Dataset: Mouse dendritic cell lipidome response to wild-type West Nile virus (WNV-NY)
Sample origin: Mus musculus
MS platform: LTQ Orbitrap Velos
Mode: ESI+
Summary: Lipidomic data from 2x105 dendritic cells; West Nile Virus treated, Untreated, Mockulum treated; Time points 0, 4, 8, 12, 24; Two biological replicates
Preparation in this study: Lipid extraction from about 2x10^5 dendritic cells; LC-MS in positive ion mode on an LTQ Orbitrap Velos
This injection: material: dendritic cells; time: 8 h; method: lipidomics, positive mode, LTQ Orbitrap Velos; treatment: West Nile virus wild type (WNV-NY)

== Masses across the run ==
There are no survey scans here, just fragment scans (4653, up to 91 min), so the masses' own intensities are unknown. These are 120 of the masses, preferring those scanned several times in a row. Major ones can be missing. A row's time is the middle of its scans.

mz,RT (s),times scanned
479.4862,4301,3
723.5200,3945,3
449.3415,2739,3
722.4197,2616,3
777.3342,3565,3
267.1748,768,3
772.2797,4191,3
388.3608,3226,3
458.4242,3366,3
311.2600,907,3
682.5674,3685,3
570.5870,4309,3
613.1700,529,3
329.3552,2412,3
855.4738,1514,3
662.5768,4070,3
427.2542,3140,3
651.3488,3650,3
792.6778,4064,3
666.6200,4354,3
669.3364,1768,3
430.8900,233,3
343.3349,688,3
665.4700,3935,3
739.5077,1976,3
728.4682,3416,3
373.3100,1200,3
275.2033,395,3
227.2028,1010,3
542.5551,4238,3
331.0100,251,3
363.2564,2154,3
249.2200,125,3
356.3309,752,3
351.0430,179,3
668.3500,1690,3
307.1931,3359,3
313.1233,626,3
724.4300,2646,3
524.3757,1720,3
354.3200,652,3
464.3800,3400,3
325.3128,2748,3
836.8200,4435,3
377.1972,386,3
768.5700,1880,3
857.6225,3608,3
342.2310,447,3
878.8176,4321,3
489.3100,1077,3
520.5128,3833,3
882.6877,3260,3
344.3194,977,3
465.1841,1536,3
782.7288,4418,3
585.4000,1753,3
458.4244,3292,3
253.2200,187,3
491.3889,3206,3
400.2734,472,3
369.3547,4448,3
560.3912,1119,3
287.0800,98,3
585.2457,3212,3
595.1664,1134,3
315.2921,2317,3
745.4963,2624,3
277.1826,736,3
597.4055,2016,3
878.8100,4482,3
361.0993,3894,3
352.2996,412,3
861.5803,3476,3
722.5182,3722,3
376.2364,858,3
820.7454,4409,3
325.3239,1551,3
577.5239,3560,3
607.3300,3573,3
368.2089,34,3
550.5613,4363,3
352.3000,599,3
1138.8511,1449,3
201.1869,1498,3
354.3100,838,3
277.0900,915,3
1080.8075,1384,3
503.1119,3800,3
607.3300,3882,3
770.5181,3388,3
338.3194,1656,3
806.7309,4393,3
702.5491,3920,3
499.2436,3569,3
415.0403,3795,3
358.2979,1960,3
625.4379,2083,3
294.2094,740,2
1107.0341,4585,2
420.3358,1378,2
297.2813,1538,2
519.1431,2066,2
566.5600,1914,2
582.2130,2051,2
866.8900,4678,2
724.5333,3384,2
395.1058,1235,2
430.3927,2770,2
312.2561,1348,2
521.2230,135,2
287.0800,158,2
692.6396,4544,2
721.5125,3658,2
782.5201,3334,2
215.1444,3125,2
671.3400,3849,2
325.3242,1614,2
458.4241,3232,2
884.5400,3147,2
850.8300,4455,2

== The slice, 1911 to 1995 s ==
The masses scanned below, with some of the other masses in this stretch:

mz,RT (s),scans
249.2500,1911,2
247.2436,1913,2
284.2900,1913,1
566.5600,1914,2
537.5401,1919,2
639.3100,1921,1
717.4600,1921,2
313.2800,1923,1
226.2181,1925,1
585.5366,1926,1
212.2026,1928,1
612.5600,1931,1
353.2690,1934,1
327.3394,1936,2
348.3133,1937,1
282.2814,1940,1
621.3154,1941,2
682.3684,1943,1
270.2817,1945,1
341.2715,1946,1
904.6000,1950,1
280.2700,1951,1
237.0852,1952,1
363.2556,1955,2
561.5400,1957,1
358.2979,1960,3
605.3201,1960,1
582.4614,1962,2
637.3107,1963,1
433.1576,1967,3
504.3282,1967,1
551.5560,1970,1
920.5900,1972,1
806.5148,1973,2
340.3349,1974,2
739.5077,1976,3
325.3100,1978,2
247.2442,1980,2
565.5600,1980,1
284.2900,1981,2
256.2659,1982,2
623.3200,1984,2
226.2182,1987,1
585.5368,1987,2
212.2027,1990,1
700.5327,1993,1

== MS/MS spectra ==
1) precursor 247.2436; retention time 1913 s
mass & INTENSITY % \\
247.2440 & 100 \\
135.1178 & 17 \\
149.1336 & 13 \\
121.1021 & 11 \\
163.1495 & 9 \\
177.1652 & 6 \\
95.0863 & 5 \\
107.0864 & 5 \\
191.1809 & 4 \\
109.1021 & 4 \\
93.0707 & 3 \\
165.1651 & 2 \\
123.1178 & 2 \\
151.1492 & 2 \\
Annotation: Ion formula C18H31+; adduct and structure open. Estimated probability 1.00.
Peak formulas, by exact mass: m/z 93.0707 C7H9+ (C11H22 lost); m/z 95.0863 C7H11+ (C11H20 lost); m/z 107.0864 C8H11+ (C10H20 lost); m/z 109.1021 C8H13+ (C10H18 lost); m/z 121.1021 C9H13+ (C9H18 lost); m/z 123.1178 C9H15+ (C9H16 lost); m/z 135.1178 C10H15+ (C8H16 lost); m/z 149.1336 C11H17+ (C7H14 lost); m/z 151.1492 C11H19+ (C7H12 lost); m/z 163.1495 C12H19+ (C6H12 lost); m/z 165.1651 C12H21+ (C6H10 lost); m/z 177.1652 C13H21+ (C5H10 lost); m/z 191.1809 C14H23+ (C4H8 lost); m/z 247.2440 C18H31+ precursor

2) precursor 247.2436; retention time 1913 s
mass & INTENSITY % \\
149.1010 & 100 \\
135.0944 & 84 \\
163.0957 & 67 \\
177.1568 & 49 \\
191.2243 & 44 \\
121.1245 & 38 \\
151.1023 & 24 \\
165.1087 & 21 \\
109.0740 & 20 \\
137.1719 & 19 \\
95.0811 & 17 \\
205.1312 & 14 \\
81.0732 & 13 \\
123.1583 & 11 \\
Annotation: Ion formula C18H31+; adduct and structure open. A better scan would help confirm this. Much of the strong signal is not assigned to this ion.

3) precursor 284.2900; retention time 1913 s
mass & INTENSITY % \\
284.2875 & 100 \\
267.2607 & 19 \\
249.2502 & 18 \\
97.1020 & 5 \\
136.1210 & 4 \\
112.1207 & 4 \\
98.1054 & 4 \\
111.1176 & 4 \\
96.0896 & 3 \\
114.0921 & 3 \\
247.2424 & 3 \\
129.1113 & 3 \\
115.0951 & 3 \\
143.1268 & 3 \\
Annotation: No formula scored well. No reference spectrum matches.

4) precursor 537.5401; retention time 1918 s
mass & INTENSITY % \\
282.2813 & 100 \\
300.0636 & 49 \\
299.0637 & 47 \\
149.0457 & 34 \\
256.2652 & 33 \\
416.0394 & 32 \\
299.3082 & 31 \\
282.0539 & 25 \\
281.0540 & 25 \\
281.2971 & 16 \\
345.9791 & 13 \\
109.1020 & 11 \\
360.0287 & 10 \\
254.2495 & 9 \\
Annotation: Low-mass fragments fit 149.0457 C5H9O5+, 109.1020 C8H13+. No formula scored well. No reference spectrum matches.

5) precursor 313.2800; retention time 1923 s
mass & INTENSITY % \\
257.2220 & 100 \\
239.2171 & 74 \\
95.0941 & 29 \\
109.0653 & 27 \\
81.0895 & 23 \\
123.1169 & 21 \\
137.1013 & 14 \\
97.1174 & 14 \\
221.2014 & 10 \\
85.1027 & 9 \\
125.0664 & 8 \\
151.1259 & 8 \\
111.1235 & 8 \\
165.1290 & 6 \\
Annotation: Low-mass fragments fit 109.0653 C7H9O+. No formula scored well. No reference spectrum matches.

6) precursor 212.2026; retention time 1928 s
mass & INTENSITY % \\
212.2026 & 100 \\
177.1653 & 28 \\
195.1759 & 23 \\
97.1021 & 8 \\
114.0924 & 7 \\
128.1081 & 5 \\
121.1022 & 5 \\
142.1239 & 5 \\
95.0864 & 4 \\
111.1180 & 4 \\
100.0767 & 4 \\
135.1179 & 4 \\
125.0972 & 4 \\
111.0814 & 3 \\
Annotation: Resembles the [M+H]+ spectrum of delta-Tridecalactone (CCCCCCCCC1CCCC(=O)O1, m/z 213.1849); the precursor differs by +HN -O. So [M+H]+ of C13H25NO. Likely change: O replaced by NH (such as acid to amide). The formula is firmer than the structure.
Peak formulas, by exact mass: m/z 95.0864 C7H11+ (C6H15NO lost); m/z 97.1021 C7H13+ (C6H13NO lost); m/z 100.0767 C5H10NO+ (C8H16 lost); m/z 111.1180 C8H15+ (C5H11NO lost); m/z 114.0924 C6H12NO+ (C7H14 lost); m/z 125.0972 C8H13O+ (C5H13N lost); m/z 128.1081 C7H14NO+ (C6H12 lost); m/z 135.1179 C10H15+; m/z 142.1239 C8H16NO+ (C5H10 lost); m/z 177.1653 C13H21+ (H2O + NH3 lost); m/z 195.1759 C13H23O+ (NH3 lost); m/z 212.2026 C13H26NO+ precursor

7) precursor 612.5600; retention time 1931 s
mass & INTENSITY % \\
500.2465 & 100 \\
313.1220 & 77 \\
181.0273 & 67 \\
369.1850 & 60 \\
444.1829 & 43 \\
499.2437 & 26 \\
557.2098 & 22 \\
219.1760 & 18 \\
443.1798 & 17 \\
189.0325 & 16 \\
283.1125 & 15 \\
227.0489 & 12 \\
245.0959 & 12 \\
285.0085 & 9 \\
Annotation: No formula scored well. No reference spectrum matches.

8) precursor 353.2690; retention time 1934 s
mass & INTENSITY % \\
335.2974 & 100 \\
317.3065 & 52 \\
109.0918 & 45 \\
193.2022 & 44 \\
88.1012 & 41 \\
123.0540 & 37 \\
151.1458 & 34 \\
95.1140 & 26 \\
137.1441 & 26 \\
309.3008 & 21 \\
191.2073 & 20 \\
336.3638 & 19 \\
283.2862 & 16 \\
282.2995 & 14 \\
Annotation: No formula scored well. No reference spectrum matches.

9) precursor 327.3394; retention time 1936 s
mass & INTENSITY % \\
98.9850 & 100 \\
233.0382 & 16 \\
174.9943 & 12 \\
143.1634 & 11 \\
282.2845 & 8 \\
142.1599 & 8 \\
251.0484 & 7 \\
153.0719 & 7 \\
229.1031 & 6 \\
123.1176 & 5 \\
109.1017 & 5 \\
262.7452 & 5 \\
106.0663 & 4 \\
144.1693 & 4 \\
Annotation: Ion formula probably C20H43N2O+. A better scan would help confirm this.

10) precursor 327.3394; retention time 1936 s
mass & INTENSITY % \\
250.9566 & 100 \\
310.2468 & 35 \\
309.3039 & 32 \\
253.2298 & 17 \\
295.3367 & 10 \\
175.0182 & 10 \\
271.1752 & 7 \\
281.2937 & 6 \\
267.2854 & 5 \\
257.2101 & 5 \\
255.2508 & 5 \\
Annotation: Ion formula probably C20H43N2O+. A better scan would help confirm this. Much of the strong signal is not assigned to this ion.

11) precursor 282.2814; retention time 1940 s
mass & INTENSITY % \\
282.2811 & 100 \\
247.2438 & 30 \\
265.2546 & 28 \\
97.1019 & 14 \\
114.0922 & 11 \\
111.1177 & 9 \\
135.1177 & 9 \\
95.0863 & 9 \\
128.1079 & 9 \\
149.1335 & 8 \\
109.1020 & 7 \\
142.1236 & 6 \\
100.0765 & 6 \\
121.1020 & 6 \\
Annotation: Tentatively the lipid FA 18:1 amide (C18H35NO, [M+H]+). Estimated probability 0.50.
Peak formulas, by exact mass: m/z 95.0863 C7H11+ (C11H25NO lost); m/z 97.1019 C7H13+ (C11H23NO lost); m/z 100.0765 C5H10NO+ (C13H26 lost); m/z 109.1020 C8H13+ (C10H23NO lost); m/z 111.1177 C8H15+ (C10H21NO lost); m/z 114.0922 C6H12NO+ (C12H24 lost); m/z 121.1020 C9H13+; m/z 128.1079 C7H14NO+ (C11H22 lost); m/z 135.1177 C10H15+; m/z 142.1236 C8H16NO+ (C10H20 lost); m/z 149.1335 C11H17+; m/z 247.2438 C18H31+ (H2O + NH3 lost); m/z 265.2546 C18H33O+ (NH3 lost); m/z 282.2811 C18H36NO+ precursor

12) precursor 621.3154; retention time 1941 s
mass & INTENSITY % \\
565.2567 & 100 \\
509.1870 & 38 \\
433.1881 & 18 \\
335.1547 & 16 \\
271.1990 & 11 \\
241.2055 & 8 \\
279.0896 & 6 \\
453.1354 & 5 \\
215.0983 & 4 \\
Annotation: Ion formula C33H51O7P2+; adduct and structure open. A better scan would help confirm this.

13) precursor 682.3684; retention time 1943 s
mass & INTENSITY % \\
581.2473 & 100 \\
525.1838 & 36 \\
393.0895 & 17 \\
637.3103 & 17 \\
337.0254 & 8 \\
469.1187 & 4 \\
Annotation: Precursor loses C2H7N to 637.3103. Formula candidates: C35H56NO10S+ 0.30. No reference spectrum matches.

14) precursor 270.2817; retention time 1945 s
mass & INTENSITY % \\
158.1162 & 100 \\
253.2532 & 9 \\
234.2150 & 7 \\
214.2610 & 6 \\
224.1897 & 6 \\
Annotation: Ion formula probably C17H36NO+. Much of the strong signal is not assigned to this ion.

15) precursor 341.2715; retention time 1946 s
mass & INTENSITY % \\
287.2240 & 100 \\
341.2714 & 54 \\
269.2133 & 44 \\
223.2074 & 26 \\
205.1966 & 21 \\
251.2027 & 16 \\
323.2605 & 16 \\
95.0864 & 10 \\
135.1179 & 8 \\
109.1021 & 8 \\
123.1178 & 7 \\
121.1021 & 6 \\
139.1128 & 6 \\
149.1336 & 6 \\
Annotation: Ion formula probably C20H37O4+. This spectrum alone may not be enough to confirm it. Estimated probability 0.61.
Peak formulas, by exact mass: m/z 95.0864 C7H11+; m/z 109.1021 C8H13+; m/z 121.1021 C9H13+; m/z 123.1178 C9H15+; m/z 135.1179 C10H15+; m/z 139.1128 C9H15O+; m/z 149.1336 C11H17+ (C9H20O4 lost); m/z 205.1966 C15H25+ (C5H12O4 lost); m/z 223.2074 C15H27O+ (C5H10O3 lost); m/z 251.2027 C16H27O2+ (C4H10O2 lost); m/z 269.2133 C16H29O3+ (C4H8O lost); m/z 287.2240 C16H31O4+ (C4H6 lost); m/z 323.2605 C20H35O3+ (H2O lost); m/z 341.2714 C20H37O4+ precursor

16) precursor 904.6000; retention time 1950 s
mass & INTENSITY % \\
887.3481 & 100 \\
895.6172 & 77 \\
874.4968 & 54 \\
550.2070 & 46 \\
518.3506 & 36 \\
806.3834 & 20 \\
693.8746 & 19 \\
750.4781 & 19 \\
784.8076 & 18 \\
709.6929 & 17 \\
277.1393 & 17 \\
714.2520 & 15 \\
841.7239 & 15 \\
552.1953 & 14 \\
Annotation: Ion formula probably C47H87NO13P+. Much of the strong signal is not assigned to this ion.

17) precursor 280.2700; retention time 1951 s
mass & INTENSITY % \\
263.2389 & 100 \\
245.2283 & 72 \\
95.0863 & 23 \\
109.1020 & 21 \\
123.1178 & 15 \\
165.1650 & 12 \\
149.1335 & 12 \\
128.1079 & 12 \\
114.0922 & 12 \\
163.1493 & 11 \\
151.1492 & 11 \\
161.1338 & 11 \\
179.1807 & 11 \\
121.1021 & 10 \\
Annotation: No formula scored well. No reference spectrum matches.

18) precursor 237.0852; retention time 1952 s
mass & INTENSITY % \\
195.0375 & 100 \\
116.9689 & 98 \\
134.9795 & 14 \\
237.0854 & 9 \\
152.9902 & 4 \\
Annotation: Likely calcium adduct ion: CaC8H21O3S+. Estimated probability 0.93.

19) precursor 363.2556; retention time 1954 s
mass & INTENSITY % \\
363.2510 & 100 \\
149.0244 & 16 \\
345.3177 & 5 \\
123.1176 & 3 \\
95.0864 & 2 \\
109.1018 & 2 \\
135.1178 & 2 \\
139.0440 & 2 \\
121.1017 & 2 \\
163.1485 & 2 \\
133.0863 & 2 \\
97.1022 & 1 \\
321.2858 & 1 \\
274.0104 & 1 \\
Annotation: Low-mass fragments fit 135.1178 C10H15+, 123.1176 C9H15+, 121.1017 C9H13+, 109.1018 C8H13+, 97.1022 C7H13+, 95.0864 C7H11+. No formula scored well. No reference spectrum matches.

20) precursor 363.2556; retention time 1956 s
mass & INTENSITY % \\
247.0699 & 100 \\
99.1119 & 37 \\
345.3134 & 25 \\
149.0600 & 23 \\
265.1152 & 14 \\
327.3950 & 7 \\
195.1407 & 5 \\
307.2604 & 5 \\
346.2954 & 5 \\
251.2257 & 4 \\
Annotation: Ion formula C22H35O4+; adduct and structure open. A better scan would help confirm this. Much of the strong signal is not assigned to this ion.

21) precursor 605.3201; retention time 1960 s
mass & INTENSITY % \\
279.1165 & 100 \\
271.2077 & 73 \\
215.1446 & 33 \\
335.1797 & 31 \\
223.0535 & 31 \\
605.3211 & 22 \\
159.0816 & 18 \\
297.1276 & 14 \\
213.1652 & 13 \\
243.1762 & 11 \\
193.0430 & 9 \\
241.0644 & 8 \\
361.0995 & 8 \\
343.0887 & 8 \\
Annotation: Neutral formula C33H50O6P2 ([M+H]+); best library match Bis (2,4-di-tert-butylphenyl) pentaerythritol diphosphite, SMILES CC(C)(C)c1ccc(OP2OCC3(CO2)COP(Oc2ccc(C(C)(C)C)cc2C(C)(C)C)OC3)c(C(C)(C)C)c1. Isomers are not excluded.
Peak formulas, by exact mass: m/z 159.0816 C11H11O+; m/z 213.1652 C16H21+; m/z 215.1446 C15H19O+; m/z 223.0535 C11H12O3P+; m/z 243.1762 C17H23O+; m/z 271.2077 C19H27O+; m/z 279.1165 C15H20O3P+; m/z 335.1797 C19H28O3P+; m/z 605.3211 C33H51O6P2+ precursor

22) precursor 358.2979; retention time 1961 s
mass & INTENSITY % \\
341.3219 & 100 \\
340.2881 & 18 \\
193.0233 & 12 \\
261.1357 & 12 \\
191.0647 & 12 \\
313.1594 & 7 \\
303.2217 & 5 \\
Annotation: Ion formula probably C20H40NO4+. Much of the strong signal is not assigned to this ion.

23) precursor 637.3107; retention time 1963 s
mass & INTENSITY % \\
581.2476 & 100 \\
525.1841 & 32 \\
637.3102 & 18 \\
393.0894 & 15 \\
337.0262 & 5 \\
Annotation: Precursor loses C4H8 to 581.2476. Formula candidates: C28H46N4NaO11+ 0.33. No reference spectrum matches.

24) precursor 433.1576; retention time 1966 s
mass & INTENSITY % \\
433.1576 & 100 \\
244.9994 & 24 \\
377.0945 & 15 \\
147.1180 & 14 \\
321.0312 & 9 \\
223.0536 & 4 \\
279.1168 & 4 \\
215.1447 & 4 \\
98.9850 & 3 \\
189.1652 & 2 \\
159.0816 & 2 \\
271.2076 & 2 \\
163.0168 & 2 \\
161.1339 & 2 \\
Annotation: Precursor loses C4H8 to 377.0945. Low-mass fragments fit 161.1339 C12H17+, 147.1180 C11H15+. Formula candidates: C19H31O7P2+ 0.29. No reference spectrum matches.

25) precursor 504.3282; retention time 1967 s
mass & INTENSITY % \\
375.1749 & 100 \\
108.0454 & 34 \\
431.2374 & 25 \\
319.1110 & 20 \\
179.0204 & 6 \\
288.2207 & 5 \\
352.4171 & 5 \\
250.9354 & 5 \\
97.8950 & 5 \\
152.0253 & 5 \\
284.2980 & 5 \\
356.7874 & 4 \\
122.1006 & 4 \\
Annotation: Ion formula probably C29H47NO4P+. Estimated probability 0.80.
Peak formulas, by exact mass: m/z 284.2980 C18H38NO+; m/z 319.1110 C17H20O4P+ (C12H27N lost); m/z 375.1749 C21H28O4P+ (C8H19N lost); m/z 431.2374 C25H36O4P+ (C4H11N lost)

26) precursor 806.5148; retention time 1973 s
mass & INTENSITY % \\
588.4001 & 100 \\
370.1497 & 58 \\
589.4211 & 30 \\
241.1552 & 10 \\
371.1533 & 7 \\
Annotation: C48H69N3NaO6+; most likely C48H69N3O6 as [M+Na]+. No structure assigned. Estimated probability 0.75. Class: Benzene and substituted derivatives. A better scan would help confirm this.
Peak formulas, by exact mass: m/z 241.1552 C10H22N2NaO3+; m/z 370.1497 C27H18N2+•; m/z 588.4001 C40H50N3O+

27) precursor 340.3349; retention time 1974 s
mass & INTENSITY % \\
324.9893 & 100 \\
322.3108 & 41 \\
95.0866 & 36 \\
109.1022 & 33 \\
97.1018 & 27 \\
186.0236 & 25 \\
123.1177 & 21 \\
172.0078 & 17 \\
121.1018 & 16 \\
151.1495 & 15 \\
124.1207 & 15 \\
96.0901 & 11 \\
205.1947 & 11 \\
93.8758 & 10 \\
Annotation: Low-mass fragments fit 151.1495 C11H19+, 123.1177 C9H15+, 121.1018 C9H13+, 109.1022 C8H13+, 97.1018 C7H13+, 95.0866 C7H11+. No formula scored well. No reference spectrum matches.

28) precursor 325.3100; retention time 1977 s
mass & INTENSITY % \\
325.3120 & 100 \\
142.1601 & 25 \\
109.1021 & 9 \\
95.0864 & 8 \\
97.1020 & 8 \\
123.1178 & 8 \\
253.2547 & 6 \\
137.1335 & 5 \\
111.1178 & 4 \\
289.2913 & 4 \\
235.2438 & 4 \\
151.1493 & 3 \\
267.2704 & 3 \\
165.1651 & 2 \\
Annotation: Low-mass fragments fit 165.1651 C12H21+, 151.1493 C11H19+, 137.1335 C10H17+, 123.1178 C9H15+, 111.1178 C8H15+, 109.1021 C8H13+, 97.1020 C7H13+, 95.0864 C7H11+. No formula scored well. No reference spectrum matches.

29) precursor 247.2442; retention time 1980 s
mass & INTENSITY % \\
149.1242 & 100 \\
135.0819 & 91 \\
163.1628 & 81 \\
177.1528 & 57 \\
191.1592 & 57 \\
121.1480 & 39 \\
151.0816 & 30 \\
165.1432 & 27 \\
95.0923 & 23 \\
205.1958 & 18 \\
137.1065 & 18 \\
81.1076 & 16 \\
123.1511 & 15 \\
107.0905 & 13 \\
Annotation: Ion formula C18H31+; adduct and structure open. A better scan would help confirm this. Much of the strong signal is not assigned to this ion.

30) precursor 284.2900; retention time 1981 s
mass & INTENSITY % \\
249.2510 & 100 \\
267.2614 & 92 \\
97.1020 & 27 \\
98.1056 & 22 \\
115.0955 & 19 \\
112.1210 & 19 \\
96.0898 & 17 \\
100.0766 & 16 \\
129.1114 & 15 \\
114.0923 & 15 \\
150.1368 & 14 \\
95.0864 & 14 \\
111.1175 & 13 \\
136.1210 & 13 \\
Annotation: No formula scored well. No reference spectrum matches.

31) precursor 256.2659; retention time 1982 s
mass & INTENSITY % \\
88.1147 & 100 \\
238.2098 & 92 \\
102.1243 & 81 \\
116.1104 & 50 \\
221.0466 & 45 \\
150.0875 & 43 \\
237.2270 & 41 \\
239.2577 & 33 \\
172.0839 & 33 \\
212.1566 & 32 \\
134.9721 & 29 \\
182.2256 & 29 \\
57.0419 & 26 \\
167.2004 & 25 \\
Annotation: Ion formula probably C16H34NO+.

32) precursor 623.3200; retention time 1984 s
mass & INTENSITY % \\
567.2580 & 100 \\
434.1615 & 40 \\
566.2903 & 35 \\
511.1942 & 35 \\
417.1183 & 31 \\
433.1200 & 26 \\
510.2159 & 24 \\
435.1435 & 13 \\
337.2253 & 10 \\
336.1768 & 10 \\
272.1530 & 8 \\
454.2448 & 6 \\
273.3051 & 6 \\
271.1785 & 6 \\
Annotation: Tentatively CC(C)(C)OC(=O)CCOCCOCCN(CCOCCOCCC(=O)OC(C)(C)C)C(=O)CCN1C(=O)C=CC1=O (C29H48N2O11, [M+Na]+). Estimated probability 0.50.
Peak formulas, by exact mass: m/z 336.1768 C25H22N+; m/z 337.2253 C16H33O7+; m/z 417.1183 C16H21N2O11+; m/z 454.2448 C21H37NNaO8+ (C8H11NO3 lost); m/z 511.1942 C21H32N2NaO11+ (C8H16 lost); m/z 567.2580 C25H40N2NaO11+ (C4H8 lost)
Structure candidates for C29H48N2O11 [M+Na]+, most likely first: CC(C)(C)OC(=O)CCOCCOCCN(CCOCCOCCC(=O)OC(C)(C)C)C(=O)CCN1C(=O)C=CC1=O: 50%; not listed: 50%

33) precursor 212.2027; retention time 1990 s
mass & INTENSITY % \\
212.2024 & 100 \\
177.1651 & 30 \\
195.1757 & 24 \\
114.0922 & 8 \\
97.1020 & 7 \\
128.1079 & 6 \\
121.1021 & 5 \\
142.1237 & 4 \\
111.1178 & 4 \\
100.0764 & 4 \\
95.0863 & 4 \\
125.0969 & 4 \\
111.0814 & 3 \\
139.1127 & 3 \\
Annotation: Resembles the [M+H]+ spectrum of delta-Tridecalactone (CCCCCCCCC1CCCC(=O)O1, m/z 213.1849); the precursor differs by +HN -O. That gives C13H25NO ([M+H]+). Probably O replaced by NH (such as acid to amide); the site is not known. The link is tentative.
Peak formulas, by exact mass: m/z 95.0863 C7H11+ (C6H15NO lost); m/z 97.1020 C7H13+ (C6H13NO lost); m/z 100.0764 C5H10NO+ (C8H16 lost); m/z 111.1178 C8H15+ (C5H11NO lost); m/z 114.0922 C6H12NO+ (C7H14 lost); m/z 125.0969 C8H13O+ (C5H13N lost); m/z 128.1079 C7H14NO+ (C6H12 lost); m/z 139.1127 C9H15O+ (C4H11N lost); m/z 142.1237 C8H16NO+ (C5H10 lost); m/z 177.1651 C13H21+ (H2O + NH3 lost); m/z 195.1757 C13H23O+ (NH3 lost); m/z 212.2024 C13H26NO+ precursor

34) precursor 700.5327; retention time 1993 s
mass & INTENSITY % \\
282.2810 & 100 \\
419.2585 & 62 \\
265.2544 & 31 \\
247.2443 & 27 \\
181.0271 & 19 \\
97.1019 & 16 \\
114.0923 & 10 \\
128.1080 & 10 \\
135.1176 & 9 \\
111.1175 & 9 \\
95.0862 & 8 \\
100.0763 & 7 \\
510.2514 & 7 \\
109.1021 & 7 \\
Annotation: Formula candidates: C39H75NO7P+ 0.85. Top candidate: [M+H]+ of C39H74NO7P. Assuming C39H75NO7P+: assigned product ions: 419.2585 C21H40O6P+, 282.2810 C18H36NO+, 265.2544 C18H33O+, 247.2443 C18H31+, 181.0271 C5H10O5P+, 135.1176 C10H15+, 128.1080 C7H14NO+, 114.0923 C6H12NO+, 111.1175 C8H15+, 109.1021 C8H13+, 100.0763 C5H10NO+, 97.1019 C7H13+, 95.0862 C7H11+. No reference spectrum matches.

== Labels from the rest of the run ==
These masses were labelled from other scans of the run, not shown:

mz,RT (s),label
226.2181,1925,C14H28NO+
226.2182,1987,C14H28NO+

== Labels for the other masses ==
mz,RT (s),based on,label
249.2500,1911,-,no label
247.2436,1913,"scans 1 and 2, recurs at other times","C18H31+ (perhaps background, or a peak's tail)"
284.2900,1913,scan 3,no label
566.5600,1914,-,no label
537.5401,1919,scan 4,no label
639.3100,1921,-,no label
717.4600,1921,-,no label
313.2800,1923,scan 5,no label
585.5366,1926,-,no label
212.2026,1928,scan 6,probably C13H25NO [M+H]+
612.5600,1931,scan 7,no label
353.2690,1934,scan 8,no label
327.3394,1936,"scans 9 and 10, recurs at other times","tentatively C20H43N2O+ (perhaps background, or a peak's tail)"
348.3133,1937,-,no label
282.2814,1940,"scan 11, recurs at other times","tentatively FA 18:1 amide, C18H35NO [M+H]+, usually a lab contaminant (perhaps background, or a peak's tail)"
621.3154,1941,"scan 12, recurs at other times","probably C33H51O7P2+ (perhaps background, or a peak's tail)"
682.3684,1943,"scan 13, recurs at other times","no label (perhaps background, or a peak's tail)"
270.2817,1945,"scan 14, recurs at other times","tentatively C17H36NO+ (the spectrum may be mixed) (perhaps background, or a peak's tail)"
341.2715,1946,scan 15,tentatively C20H37O4+
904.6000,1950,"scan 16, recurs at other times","tentatively C47H87NO13P+ (the spectrum may be mixed) (perhaps background, or a peak's tail)"
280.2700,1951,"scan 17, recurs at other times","no label (perhaps background, or a peak's tail)"
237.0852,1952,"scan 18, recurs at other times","probably a calcium adduct ion (perhaps background, or a peak's tail)"
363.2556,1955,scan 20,probably C22H35O4+ (the spectrum may be mixed)
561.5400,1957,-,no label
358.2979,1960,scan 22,tentatively C20H40NO4+ (the spectrum may be mixed)
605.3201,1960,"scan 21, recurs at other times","putatively Bis (2,4-di-tert-butylphenyl) pentaerythritol diphosphite, C33H50O6P2 [M+H]+, usually a lab contaminant (perhaps background, or a peak's tail)"
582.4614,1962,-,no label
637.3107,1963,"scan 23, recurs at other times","no label (perhaps background, or a peak's tail)"
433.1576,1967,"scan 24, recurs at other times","no label (perhaps background, or a peak's tail)"
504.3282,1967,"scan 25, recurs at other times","tentatively C29H47NO4P+ (perhaps background, or a peak's tail)"
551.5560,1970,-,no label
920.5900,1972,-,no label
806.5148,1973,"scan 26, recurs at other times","probably C48H69N3O6 [M+Na]+ (perhaps background, or a peak's tail)"
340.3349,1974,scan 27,no label
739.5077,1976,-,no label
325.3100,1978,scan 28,no label
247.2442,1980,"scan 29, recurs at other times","probably C18H31+ (the spectrum may be mixed) (perhaps background, or a peak's tail)"
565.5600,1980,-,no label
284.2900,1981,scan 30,no label
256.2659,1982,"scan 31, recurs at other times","tentatively C16H34NO+ (perhaps background, or a peak's tail)"
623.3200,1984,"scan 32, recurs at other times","tentatively CC(C)(C)OC(=O)CCOCCOCCN(CCOCCOCCC(=O)OC(C)(C)C)C(=O)CCN1C(=O)C=CC1=O, C29H48N2O11 [M+Na]+ (perhaps background, or a peak's tail)"
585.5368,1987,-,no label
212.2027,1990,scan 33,probably C13H25NO [M+H]+
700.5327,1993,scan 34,no label